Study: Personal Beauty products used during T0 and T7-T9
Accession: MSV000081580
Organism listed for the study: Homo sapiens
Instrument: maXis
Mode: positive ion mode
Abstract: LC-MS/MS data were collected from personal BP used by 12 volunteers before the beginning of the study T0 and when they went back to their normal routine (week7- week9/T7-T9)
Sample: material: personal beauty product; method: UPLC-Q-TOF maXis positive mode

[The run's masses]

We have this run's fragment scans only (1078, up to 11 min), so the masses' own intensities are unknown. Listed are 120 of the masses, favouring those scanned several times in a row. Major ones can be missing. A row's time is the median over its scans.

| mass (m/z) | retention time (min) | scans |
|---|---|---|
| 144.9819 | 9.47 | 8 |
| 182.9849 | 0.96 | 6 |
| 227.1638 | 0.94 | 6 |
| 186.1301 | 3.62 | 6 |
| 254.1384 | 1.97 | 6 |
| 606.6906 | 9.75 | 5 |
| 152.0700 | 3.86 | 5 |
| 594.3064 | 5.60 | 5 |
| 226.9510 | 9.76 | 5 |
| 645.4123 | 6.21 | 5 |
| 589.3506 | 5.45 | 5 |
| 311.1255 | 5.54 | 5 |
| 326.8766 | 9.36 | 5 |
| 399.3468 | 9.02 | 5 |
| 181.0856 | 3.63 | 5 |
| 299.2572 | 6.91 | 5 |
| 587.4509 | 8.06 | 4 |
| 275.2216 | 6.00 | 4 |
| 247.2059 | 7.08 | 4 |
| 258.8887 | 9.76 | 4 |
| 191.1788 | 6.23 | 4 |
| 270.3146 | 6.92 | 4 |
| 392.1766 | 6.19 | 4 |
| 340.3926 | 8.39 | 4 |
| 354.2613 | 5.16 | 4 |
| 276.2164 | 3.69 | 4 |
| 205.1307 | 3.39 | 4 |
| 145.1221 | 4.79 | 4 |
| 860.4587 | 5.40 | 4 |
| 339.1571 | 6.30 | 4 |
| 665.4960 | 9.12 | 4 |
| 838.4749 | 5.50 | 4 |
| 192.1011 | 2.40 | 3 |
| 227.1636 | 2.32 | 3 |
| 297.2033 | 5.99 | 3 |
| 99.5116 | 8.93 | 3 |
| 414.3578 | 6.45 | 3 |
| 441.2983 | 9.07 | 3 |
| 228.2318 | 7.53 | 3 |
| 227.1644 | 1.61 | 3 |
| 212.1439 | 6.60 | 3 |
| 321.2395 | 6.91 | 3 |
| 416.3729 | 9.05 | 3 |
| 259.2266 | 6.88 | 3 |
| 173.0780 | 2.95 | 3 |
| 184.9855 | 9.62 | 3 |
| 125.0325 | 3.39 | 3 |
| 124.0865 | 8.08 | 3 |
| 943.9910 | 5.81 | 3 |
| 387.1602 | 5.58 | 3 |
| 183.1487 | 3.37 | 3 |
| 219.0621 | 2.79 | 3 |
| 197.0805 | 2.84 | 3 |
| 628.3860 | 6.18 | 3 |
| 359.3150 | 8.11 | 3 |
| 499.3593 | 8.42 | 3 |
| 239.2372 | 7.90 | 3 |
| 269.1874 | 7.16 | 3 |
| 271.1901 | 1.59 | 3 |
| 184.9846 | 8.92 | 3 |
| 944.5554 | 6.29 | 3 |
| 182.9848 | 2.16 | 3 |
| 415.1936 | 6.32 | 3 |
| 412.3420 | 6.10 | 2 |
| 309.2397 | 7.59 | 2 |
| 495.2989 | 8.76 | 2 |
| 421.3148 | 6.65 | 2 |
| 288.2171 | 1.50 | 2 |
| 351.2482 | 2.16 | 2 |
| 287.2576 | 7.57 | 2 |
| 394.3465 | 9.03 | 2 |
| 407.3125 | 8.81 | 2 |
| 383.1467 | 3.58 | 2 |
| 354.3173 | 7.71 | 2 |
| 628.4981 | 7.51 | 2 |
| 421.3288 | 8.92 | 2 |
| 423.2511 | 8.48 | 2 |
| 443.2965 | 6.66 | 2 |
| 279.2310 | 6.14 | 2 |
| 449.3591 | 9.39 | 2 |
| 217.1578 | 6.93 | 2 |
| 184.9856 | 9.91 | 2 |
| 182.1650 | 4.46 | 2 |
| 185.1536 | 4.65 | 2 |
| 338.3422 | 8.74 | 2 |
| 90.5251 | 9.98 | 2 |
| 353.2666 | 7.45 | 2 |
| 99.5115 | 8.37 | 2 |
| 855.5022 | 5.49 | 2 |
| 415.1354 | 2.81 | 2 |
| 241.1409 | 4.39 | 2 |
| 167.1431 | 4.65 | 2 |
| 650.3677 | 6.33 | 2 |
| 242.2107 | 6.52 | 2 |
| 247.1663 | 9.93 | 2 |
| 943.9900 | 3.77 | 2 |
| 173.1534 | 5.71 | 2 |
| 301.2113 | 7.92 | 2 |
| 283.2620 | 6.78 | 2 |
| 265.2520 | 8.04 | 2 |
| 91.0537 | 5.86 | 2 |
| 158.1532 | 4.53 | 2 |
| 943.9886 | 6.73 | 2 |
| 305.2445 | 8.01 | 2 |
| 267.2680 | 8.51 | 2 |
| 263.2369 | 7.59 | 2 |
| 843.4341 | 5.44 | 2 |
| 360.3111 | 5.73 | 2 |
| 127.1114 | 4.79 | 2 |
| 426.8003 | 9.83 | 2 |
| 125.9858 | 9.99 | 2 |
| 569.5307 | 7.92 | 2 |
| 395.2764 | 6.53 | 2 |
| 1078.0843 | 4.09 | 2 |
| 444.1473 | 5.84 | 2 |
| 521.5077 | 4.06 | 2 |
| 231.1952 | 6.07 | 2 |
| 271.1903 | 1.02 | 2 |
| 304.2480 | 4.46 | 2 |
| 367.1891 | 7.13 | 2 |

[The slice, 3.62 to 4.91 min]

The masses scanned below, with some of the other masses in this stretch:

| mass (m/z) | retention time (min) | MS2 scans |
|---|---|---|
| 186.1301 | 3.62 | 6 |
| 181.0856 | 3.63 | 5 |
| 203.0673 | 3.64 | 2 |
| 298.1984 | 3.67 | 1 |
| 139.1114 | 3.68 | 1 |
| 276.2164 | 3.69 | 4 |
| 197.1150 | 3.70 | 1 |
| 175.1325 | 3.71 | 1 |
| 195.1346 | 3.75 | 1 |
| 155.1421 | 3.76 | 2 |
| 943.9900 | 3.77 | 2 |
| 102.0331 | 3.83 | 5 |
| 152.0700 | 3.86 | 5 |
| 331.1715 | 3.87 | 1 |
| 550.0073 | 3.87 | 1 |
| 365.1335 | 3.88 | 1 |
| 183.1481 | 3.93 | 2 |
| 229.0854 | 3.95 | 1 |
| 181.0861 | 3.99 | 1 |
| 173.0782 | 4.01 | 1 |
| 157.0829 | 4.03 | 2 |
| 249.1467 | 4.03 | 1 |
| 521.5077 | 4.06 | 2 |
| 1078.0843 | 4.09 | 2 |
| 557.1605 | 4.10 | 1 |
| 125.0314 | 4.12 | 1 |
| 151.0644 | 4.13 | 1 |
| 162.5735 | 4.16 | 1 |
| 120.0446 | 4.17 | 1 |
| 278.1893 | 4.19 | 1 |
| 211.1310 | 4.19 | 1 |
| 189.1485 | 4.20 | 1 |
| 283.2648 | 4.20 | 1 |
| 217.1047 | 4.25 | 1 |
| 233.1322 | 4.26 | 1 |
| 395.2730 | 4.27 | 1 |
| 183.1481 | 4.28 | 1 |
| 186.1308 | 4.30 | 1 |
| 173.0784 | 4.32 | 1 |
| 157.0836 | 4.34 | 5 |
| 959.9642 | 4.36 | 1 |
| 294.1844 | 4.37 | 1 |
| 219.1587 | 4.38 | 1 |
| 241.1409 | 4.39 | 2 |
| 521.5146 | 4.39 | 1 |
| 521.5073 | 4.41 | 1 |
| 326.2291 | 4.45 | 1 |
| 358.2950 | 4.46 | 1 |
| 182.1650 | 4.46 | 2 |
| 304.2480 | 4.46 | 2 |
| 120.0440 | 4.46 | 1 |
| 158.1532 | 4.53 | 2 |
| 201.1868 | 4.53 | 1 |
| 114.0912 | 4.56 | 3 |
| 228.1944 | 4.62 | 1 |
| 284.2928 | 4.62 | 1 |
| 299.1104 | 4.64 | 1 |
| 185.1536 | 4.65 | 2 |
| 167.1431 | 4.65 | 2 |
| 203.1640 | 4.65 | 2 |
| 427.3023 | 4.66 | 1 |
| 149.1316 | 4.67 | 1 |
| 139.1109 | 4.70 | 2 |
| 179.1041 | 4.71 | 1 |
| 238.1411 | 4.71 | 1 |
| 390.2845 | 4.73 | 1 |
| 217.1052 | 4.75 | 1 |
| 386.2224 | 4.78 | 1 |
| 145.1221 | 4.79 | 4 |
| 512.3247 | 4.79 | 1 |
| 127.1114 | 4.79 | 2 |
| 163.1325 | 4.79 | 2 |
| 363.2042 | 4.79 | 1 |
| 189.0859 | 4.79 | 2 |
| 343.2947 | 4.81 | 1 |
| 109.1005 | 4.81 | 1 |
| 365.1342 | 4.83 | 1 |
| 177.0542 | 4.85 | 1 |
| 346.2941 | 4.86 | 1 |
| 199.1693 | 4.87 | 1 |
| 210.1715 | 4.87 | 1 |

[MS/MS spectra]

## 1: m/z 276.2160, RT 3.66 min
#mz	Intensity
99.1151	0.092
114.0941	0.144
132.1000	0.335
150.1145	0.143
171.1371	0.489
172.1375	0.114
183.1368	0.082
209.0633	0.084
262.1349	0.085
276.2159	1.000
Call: No formula scored well. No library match.

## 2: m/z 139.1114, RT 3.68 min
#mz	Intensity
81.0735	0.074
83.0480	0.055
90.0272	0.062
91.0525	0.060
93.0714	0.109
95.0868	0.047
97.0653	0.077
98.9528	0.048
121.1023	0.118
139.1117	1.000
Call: Composition C9H15O+; not identified further.

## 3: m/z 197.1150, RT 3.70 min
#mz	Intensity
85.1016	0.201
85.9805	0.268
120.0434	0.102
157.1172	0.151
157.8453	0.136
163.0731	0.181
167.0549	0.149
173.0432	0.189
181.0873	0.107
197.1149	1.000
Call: Ion formula probably C9H18NaO3+. This ion alone may not settle the call.

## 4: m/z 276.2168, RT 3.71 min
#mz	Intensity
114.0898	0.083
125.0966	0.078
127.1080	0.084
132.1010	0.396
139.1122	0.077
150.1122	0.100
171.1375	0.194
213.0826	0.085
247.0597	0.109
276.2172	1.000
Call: Fragments with one fitting formula: 150.1122 C6H16NO3+. Tentative formulas, best first: C14H30NO4+ 0.34. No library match.

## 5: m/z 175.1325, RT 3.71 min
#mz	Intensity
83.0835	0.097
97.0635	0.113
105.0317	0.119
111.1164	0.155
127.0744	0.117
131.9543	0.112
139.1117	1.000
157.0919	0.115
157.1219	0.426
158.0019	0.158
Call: Likely formula C9H18O3 ([M+H]+, ion C9H19O3+). (p = 0.92).
Annotated peaks:
97.0635 C6H9O+
111.1164 C8H15+ (CH2O2 + H2O lost)
127.0744 C7H11O2+
139.1117 C9H15O+ (2 H2O lost)
157.1219 C9H17O2+ (H2O lost)
Ranked candidates for C9H18O3 [M+H]+:
1-[(2R,5R)-5-[(1R)-1-hydroxyethyl]oxolan-2-yl]propan-1-ol, CCC(O)C1CCC(C(C)O)O1, p=0.04
4,6-dihydroxynonan-5-one, CCCC(O)C(=O)C(O)CCC, p=0.04
5-hexyldioxolan-3-ol, CCCCCCC1CC(O)OO1, p=0.03
none of these, p=0.89

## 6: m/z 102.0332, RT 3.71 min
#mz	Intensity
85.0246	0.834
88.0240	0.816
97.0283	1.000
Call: Ion formula probably C7H4N+. This ion alone may not settle the call.

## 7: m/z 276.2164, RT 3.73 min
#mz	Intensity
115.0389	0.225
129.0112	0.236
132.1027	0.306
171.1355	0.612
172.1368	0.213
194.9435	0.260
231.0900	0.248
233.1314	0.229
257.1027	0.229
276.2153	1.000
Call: Fragments with one fitting formula: 132.1027 C6H14NO2+. No formula scored well. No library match.

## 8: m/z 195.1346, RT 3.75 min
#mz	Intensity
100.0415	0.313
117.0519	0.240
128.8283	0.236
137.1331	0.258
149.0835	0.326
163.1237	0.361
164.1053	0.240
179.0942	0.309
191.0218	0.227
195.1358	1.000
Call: Ion formula probably C10H20NaO2+. This ion alone may not settle the call. Some main peaks are unassigned, so the spectrum may be mixed.

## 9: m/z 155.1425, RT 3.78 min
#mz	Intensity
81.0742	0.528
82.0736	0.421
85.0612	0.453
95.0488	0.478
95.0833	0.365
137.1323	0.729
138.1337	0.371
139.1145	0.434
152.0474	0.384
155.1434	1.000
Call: [M+H]+ of C10H18O; best candidate, uncertain: isopulegol, C=C(C)C1CCC(C)CC1O. Some main peaks are unassigned, so the spectrum may be mixed.

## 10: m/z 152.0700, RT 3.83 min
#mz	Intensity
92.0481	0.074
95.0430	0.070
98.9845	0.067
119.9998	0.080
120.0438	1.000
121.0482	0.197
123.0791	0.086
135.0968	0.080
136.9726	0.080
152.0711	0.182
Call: Composition C8H10NO2+; not identified further. A better scan would help confirm this. (p = 0.98).
Annotated peaks:
92.0481 C6H6N+ (C2H4O2 lost)
120.0438 C7H6NO+ (CH4O lost)
152.0711 C8H10NO2+ precursor

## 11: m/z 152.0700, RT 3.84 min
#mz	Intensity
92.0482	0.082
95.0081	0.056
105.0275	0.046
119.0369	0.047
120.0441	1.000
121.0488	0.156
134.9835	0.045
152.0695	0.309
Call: Composition C8H10NO2+; not identified further. A better scan would help confirm this. (p = 0.98).
Annotated peaks:
92.0482 C6H6N+ (C2H4O2 lost)
120.0441 C7H6NO+ (CH4O lost)
152.0695 C8H10NO2+ precursor

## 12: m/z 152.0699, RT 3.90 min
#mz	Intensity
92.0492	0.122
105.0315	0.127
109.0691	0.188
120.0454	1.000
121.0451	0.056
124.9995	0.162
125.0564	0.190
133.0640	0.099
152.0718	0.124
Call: Likely formula C8H9NO2 ([M+H]+, ion C8H10NO2+). A better scan would help confirm this. (p = 0.87).
Annotated peaks:
92.0492 C6H6N+ (C2H4O2 lost)
120.0454 C7H6NO+ (CH4O lost)
152.0718 C8H10NO2+ precursor
Ranked candidates for C8H9NO2 [M+H]+:
2-methoxy-2,3-dihydrofuro[2,3-c]pyridine, COC1Cc2ccncc2O1, p=0.18
4-imino-5-methoxy-2-methylcyclohexa-2,5-dien-1-one, COC1=CC(=O)C(C)=CC1=N, p=0.12
Methyl anthranilate, COC(=O)c1ccccc1N, p=0.11
none of these, p=0.59

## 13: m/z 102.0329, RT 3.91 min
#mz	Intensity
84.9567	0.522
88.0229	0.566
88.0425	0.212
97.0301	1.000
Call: Ion formula probably C7H4N+. This ion alone may not settle the call. Some main peaks are unassigned, so the spectrum may be mixed.

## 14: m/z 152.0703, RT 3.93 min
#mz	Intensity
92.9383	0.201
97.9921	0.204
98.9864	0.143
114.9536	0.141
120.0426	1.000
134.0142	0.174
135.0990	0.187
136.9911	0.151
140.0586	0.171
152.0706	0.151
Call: Composition C8H10NO2+; not identified further. Some main peaks are unassigned, so the spectrum may be mixed.

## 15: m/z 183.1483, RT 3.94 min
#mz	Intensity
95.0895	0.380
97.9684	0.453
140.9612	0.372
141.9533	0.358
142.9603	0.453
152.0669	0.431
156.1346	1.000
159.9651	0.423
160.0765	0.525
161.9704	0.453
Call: Composition C10H19N2O+; not identified further. A better scan would help confirm this. Some main peaks are unassigned, so the spectrum may be mixed.

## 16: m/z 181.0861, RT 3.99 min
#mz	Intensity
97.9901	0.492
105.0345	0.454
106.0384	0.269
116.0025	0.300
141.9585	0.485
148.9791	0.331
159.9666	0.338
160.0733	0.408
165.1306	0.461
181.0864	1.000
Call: Ion formula probably C10H13O3+. This ion alone may not settle the call. Some main peaks are unassigned, so the spectrum may be mixed.

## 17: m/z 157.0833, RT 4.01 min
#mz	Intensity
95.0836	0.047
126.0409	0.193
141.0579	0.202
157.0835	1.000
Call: Ion formula probably C6H14NaO3+. This ion alone may not settle the call.

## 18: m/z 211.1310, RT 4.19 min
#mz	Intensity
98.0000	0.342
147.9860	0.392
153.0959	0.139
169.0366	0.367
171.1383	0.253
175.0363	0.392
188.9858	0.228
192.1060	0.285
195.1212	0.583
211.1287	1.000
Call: Composition C10H20NaO3+; not identified further. This ion alone may not settle the call. Some main peaks are unassigned, so the spectrum may be mixed.

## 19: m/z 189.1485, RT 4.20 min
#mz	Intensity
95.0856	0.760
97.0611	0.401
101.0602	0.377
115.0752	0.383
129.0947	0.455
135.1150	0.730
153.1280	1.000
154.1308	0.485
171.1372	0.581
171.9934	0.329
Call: Likely formula C10H20O3 ([M+H]+, ion C10H21O3+).

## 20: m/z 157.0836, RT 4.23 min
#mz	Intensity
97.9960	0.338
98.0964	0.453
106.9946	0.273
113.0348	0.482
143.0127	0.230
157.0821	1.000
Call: Ion formula probably C6H14NaO3+. This ion alone may not settle the call. Some main peaks are unassigned, so the spectrum may be mixed.

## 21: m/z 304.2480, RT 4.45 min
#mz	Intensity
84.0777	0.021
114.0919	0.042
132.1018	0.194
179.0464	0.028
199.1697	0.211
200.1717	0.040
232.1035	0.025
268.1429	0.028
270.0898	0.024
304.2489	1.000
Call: Likely formula C16H33NO4 ([M+H]+, ion C16H34NO4+). (p = 0.84). Class: Fatty Acyls. A better scan would help confirm this.
Annotated peaks:
114.0919 C6H12NO+ (C10H22O3 lost)
132.1018 C6H14NO2+ (C10H20O2 lost)
199.1697 C12H23O2+ (C4H11NO2 lost)
304.2489 C16H34NO4+ precursor
Ranked candidates for C16H33NO4 [M+H]+:
2-[bis(2-hydroxyethyl)amino]ethyl decanoate, CCCCCCCCCC(=O)OCCN(CCO)CCO, p=0.29
none of these, p=0.71

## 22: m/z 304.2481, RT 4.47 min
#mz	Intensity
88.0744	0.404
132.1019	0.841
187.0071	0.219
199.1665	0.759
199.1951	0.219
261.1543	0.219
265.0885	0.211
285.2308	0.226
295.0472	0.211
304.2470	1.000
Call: Ion formula probably C16H34NO4+. A better scan would help confirm this. Some main peaks are unassigned, so the spectrum may be mixed.

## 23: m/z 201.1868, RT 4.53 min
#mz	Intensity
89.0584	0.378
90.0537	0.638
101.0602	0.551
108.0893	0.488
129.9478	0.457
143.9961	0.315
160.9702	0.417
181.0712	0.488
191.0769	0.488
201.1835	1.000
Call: Ion formula probably C12H25O2+. A better scan would help confirm this. Some main peaks are unassigned, so the spectrum may be mixed.

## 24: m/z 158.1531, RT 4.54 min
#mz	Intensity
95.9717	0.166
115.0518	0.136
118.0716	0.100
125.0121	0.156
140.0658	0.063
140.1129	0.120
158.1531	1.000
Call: Ion formula probably C9H20NO+. A better scan would help confirm this.

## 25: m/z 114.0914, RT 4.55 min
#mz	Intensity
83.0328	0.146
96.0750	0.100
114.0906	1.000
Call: Composition C6H12NO+; not identified further. A better scan would help confirm this.

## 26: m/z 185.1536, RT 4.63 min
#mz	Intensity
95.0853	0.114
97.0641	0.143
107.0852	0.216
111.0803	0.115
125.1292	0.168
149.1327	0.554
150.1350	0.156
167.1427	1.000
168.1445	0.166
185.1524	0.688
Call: Tentatively gamma-Undecalactone, CCCCCCCC1CCC(=O)O1 or a related isomer (C11H20O2, [M+H]+). (p = 0.55). Class: Lactones.
Annotated peaks:
95.0853 C7H11+ (C4H10O2 lost)
97.0641 C6H9O+ (C5H12O lost)
107.0852 C8H11+
111.0803 C7H11O+ (C4H10O lost)
149.1327 C11H17+ (2 H2O lost)
167.1427 C11H19O+ (H2O lost)
185.1524 C11H21O2+ precursor
Ranked candidates for C11H20O2 [M+H]+:
gamma-Undecalactone, CCCCCCCC1CCC(=O)O1, p=0.25
delta-Undecalactone, CCCCCCC1CCCC(=O)O1, p=0.17
CCCCCCC1(C)CCC(=O)O1, p=0.07
none of these, p=0.51

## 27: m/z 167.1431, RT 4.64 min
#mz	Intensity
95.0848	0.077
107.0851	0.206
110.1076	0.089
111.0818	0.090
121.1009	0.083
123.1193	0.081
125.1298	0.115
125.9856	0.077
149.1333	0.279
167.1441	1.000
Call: Comes out with scan 26, and together they fit one molecule, C11H20O2, as [M+H]+ there and [M+H-H2O]+ here. The ion is then C11H19O+.
Annotated peaks:
95.0848 C7H11+ (C4H8O lost)
107.0851 C8H11+ (C3H8O lost)
121.1009 C9H13+ (C2H6O lost)
149.1333 C11H17+ (H2O lost)
167.1441 C11H19O+ precursor

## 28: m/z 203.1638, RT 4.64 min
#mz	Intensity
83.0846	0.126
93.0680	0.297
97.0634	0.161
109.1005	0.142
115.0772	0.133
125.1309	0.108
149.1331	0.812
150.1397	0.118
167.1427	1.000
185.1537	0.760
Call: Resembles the [M+H]+ spectrum of 3-hydroxylauric acid (CCCCCCCCCC(O)CC(=O)O, m/z 217.1798); the precursor differs by -CH2. Likely C11H22O3, observed as [M+H]+. The formula is firmer than the structure.
Annotated peaks:
83.0846 C6H11+ (C5H12O3 lost)
97.0634 C6H9O+
109.1005 C8H13+
125.1309 C9H17+ (C2H6O3 lost)
149.1331 C11H17+ (3 H2O lost)
167.1427 C11H19O+ (2 H2O lost)
185.1537 C11H21O2+ (H2O lost)

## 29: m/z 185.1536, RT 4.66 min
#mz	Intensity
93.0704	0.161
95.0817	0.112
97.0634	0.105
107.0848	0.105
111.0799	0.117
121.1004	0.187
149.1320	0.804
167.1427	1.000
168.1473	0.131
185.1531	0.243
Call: Comes out with scan 28, and the two masses fit one molecule, C11H22O3, as [M+H]+ there and [M+H-H2O]+ here. That would make the ion C11H21O2+.
Annotated peaks:
93.0704 C7H9+
97.0634 C6H9O+ (C5H12O lost)
107.0848 C8H11+
111.0799 C7H11O+ (C4H10O lost)
121.1004 C9H13+
149.1320 C11H17+ (2 H2O lost)
167.1427 C11H19O+ (H2O lost)
185.1531 C11H21O2+ precursor

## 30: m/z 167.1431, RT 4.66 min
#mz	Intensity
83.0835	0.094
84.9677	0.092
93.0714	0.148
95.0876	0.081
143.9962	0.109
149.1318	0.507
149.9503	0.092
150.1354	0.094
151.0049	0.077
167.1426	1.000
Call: Comes out with scan 26, and together they fit one molecule, C11H20O2, as [M+H]+ there and [M+H-H2O]+ here. The ion is then C11H19O+.

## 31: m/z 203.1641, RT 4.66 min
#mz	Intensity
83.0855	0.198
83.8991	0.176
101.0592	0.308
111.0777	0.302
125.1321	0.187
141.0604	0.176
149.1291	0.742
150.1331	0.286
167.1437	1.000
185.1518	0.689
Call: Likely formula C11H22O3 ([M+H]+, ion C11H23O3+).

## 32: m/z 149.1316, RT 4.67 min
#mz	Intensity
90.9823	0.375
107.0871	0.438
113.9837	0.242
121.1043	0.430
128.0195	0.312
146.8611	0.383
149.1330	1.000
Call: Ion formula probably C11H17+. This ion alone may not settle the call. Some main peaks are unassigned, so the spectrum may be mixed.

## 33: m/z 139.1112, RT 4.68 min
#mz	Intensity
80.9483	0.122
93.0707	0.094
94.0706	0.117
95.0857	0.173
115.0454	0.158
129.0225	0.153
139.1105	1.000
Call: Likely formula C9H14O ([M+H]+, ion C9H15O+).

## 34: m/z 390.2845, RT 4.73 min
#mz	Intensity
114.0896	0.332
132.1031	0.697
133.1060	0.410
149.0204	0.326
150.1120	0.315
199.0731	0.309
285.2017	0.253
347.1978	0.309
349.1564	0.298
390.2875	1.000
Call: Fragments with one fitting formula: 150.1120 C6H16NO3+, 132.1031 C6H14NO2+. No formula scored well. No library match.

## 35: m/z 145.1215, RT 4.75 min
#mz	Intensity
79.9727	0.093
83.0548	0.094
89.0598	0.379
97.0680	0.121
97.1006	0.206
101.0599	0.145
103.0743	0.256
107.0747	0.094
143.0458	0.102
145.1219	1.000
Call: Composition C8H17O2+; not identified further. A better scan would help confirm this.

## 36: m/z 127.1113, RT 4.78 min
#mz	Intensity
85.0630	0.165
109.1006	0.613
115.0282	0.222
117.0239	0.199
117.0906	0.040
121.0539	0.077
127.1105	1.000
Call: Ion formula probably C8H15O+.

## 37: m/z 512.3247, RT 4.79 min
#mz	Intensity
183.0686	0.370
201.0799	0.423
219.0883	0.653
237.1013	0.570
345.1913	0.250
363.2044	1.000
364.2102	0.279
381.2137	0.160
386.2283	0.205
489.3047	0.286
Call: Tentative formulas, best first: C27H46NO8+ 0.17. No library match.

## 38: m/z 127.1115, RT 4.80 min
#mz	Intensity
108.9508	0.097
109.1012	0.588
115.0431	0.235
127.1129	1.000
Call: Likely formula C8H14O ([M+H]+, ion C8H15O+). (p = 0.83).
Annotated peaks:
109.1012 C8H13+ (H2O lost)
127.1129 C8H15O+ precursor

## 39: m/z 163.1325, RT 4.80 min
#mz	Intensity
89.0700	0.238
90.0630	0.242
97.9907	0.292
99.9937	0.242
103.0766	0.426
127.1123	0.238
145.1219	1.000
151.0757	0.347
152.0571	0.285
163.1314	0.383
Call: Ion formula probably C8H19O3+. Some main peaks are unassigned, so the spectrum may be mixed.

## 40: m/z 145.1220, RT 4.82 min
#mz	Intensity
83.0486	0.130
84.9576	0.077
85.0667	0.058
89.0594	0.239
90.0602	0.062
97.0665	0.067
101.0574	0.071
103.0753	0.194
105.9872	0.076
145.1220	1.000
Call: Likely formula C8H16O2 ([M+H]+, ion C8H17O2+).

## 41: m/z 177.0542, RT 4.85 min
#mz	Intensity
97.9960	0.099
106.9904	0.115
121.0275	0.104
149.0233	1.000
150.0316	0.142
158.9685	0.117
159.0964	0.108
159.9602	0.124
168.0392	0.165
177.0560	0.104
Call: Ion formula probably C10H9O3+. (p = 0.64).
Annotated peaks:
121.0275 C7H5O2+ (C3H4O lost)
149.0233 C8H5O3+ (C2H4 lost)
177.0560 C10H9O3+ precursor
Ranked candidates for C10H8O3 [M+H]+:
spiro[1,3-benzodioxine-2,1'-cyclopropane]-4-one, O=C1OC2(CC2)Oc2ccccc21, p=0.12
none of these, p=0.88

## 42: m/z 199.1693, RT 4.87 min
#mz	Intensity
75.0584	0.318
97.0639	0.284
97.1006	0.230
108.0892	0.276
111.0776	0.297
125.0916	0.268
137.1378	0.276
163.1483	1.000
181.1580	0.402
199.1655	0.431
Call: Tentatively 5-Dodecanolide, CCCCCCCC1CCCC(=O)O1 or a related isomer (C12H22O2, [M+H]+). Some main peaks are unassigned, so the spectrum may be mixed.

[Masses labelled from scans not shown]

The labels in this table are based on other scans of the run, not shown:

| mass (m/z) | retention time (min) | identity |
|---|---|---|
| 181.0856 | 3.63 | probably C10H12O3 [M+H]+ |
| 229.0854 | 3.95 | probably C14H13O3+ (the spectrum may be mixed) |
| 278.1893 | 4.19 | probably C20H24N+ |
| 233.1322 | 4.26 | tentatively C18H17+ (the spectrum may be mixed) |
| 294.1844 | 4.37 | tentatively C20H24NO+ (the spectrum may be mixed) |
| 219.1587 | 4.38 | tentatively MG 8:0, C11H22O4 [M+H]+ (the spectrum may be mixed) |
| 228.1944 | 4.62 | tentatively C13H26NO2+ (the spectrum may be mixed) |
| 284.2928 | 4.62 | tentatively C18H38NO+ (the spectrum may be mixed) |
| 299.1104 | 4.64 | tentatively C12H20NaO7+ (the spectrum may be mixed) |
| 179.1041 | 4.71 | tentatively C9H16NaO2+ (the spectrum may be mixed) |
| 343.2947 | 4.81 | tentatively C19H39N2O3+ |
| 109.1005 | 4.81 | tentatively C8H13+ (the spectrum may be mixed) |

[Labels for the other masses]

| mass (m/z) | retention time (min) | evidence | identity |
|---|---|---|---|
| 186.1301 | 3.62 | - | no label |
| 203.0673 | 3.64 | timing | probably [M+Na]+ of the molecule that gives 181.0856 (C10H12O3) |
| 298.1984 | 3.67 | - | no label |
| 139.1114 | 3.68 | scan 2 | probably C9H15O+ |
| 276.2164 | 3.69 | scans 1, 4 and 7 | no label |
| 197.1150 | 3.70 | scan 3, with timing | probably [M+Na]+ of the molecule that gives 175.1325 (C9H18O3) |
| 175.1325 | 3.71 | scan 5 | probably C9H18O3 [M+H]+ |
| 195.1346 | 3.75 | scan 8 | tentatively C10H20NaO2+ (the spectrum may be mixed) |
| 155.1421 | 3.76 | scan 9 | tentatively isopulegol, C10H18O [M+H]+ (the spectrum may be mixed) |
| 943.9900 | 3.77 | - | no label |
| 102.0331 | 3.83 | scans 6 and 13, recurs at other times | tentatively C7H4N+ (perhaps background, or a peak's tail) |
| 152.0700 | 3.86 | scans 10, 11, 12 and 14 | probably C8H9NO2 [M+H]+ |
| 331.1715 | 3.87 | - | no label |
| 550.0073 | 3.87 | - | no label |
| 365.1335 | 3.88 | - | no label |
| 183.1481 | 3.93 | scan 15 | probably C10H19N2O+ (the spectrum may be mixed) |
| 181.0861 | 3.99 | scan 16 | tentatively C10H13O3+ (the spectrum may be mixed) |
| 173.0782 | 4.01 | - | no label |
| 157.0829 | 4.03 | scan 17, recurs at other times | tentatively C6H14NaO3+ (perhaps background, or a peak's tail) |
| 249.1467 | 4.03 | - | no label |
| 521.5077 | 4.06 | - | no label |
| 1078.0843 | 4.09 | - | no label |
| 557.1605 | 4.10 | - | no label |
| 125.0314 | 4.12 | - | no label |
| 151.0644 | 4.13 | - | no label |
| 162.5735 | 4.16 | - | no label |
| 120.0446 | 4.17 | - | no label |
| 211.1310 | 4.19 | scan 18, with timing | probably [M+Na]+ of the molecule that gives 189.1485 (C10H20O3) |
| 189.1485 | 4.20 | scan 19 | probably C10H20O3 [M+H]+ |
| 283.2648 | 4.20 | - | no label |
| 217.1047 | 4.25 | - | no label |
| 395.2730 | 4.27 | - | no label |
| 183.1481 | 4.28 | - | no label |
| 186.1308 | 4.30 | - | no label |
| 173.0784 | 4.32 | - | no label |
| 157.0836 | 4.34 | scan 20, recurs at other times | tentatively C6H14NaO3+ (the spectrum may be mixed) (perhaps background, or a peak's tail) |
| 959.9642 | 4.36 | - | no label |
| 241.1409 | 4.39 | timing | probably [M+Na]+ of the molecule that gives 219.1587 (tentatively MG 8:0) |
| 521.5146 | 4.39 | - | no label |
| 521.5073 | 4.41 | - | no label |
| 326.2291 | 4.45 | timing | probably [M+Na]+ of the molecule that gives 304.2480 (C16H33NO4) |
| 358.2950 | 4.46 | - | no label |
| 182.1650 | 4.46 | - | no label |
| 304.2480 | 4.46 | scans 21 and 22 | probably C16H33NO4 [M+H]+ |
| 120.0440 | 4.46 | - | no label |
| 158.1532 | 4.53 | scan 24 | tentatively C9H20NO+ |
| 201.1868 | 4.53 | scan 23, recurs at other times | tentatively C12H25O2+ (the spectrum may be mixed) (perhaps background, or a peak's tail) |
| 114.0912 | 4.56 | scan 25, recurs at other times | probably C6H12NO+ (perhaps background, or a peak's tail) |
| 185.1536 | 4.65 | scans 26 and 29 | tentatively gamma-Undecalactone or an isomer, C11H20O2 [M+H]+ |
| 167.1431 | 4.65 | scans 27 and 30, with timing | probably [M+H-H2O]+ of the molecule that gives 185.1536 (tentatively gamma-Undecalactone or an isomer) |
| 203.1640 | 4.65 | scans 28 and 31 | probably C11H22O3 [M+H]+ |
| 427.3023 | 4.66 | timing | probably [2M+Na]+ of the molecule that gives 203.1640 (C11H22O3) |
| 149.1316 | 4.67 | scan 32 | tentatively C11H17+ (the spectrum may be mixed) |
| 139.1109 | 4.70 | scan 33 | probably C9H14O [M+H]+ |
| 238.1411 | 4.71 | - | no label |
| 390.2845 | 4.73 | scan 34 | no label |
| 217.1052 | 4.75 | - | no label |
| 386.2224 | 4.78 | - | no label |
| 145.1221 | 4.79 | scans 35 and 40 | probably C8H16O2 [M+H]+ |
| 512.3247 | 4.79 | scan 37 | no label |
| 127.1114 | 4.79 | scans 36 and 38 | probably C8H14O [M+H]+ |
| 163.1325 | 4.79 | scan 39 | tentatively C8H19O3+ (the spectrum may be mixed) |
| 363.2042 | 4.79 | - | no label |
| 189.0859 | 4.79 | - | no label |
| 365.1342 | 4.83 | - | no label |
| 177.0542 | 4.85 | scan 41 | tentatively C10H9O3+ |
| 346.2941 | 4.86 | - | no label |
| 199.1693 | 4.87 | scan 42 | tentatively 5-Dodecanolide or an isomer, C12H22O2 [M+H]+ (the spectrum may be mixed) |
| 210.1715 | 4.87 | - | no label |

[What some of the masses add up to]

- At 3.63 min, 2 masses probably come from one molecule, C10H12O3: 181.0856 [M+H]+ and 203.0673 [M+Na]+.
- At 3.71 min, 2 masses probably come from one molecule, C9H18O3: 175.1325 [M+H]+ and 197.1150 [M+Na]+.
- At 4.20 min, 2 masses probably come from one molecule, C10H20O3: 189.1485 [M+H]+ and 211.1310 [M+Na]+.
- At 4.38 min, 2 masses probably come from one molecule, tentatively MG 8:0 (C11H22O4): 219.1587 [M+H]+ and 241.1409 [M+Na]+.
- At 4.46 min, 2 masses probably come from one molecule, C16H33NO4: 304.2480 [M+H]+ and 326.2291 [M+Na]+.
- At 4.65 min, 2 masses probably come from one molecule, tentatively gamma-Undecalactone or an isomer (C11H20O2): 185.1536 [M+H]+ and 167.1431 [M+H-H2O]+.
- At 4.65 min, 2 masses probably come from one molecule, C11H22O3: 203.1640 [M+H]+ and 427.3023 [2M+Na]+.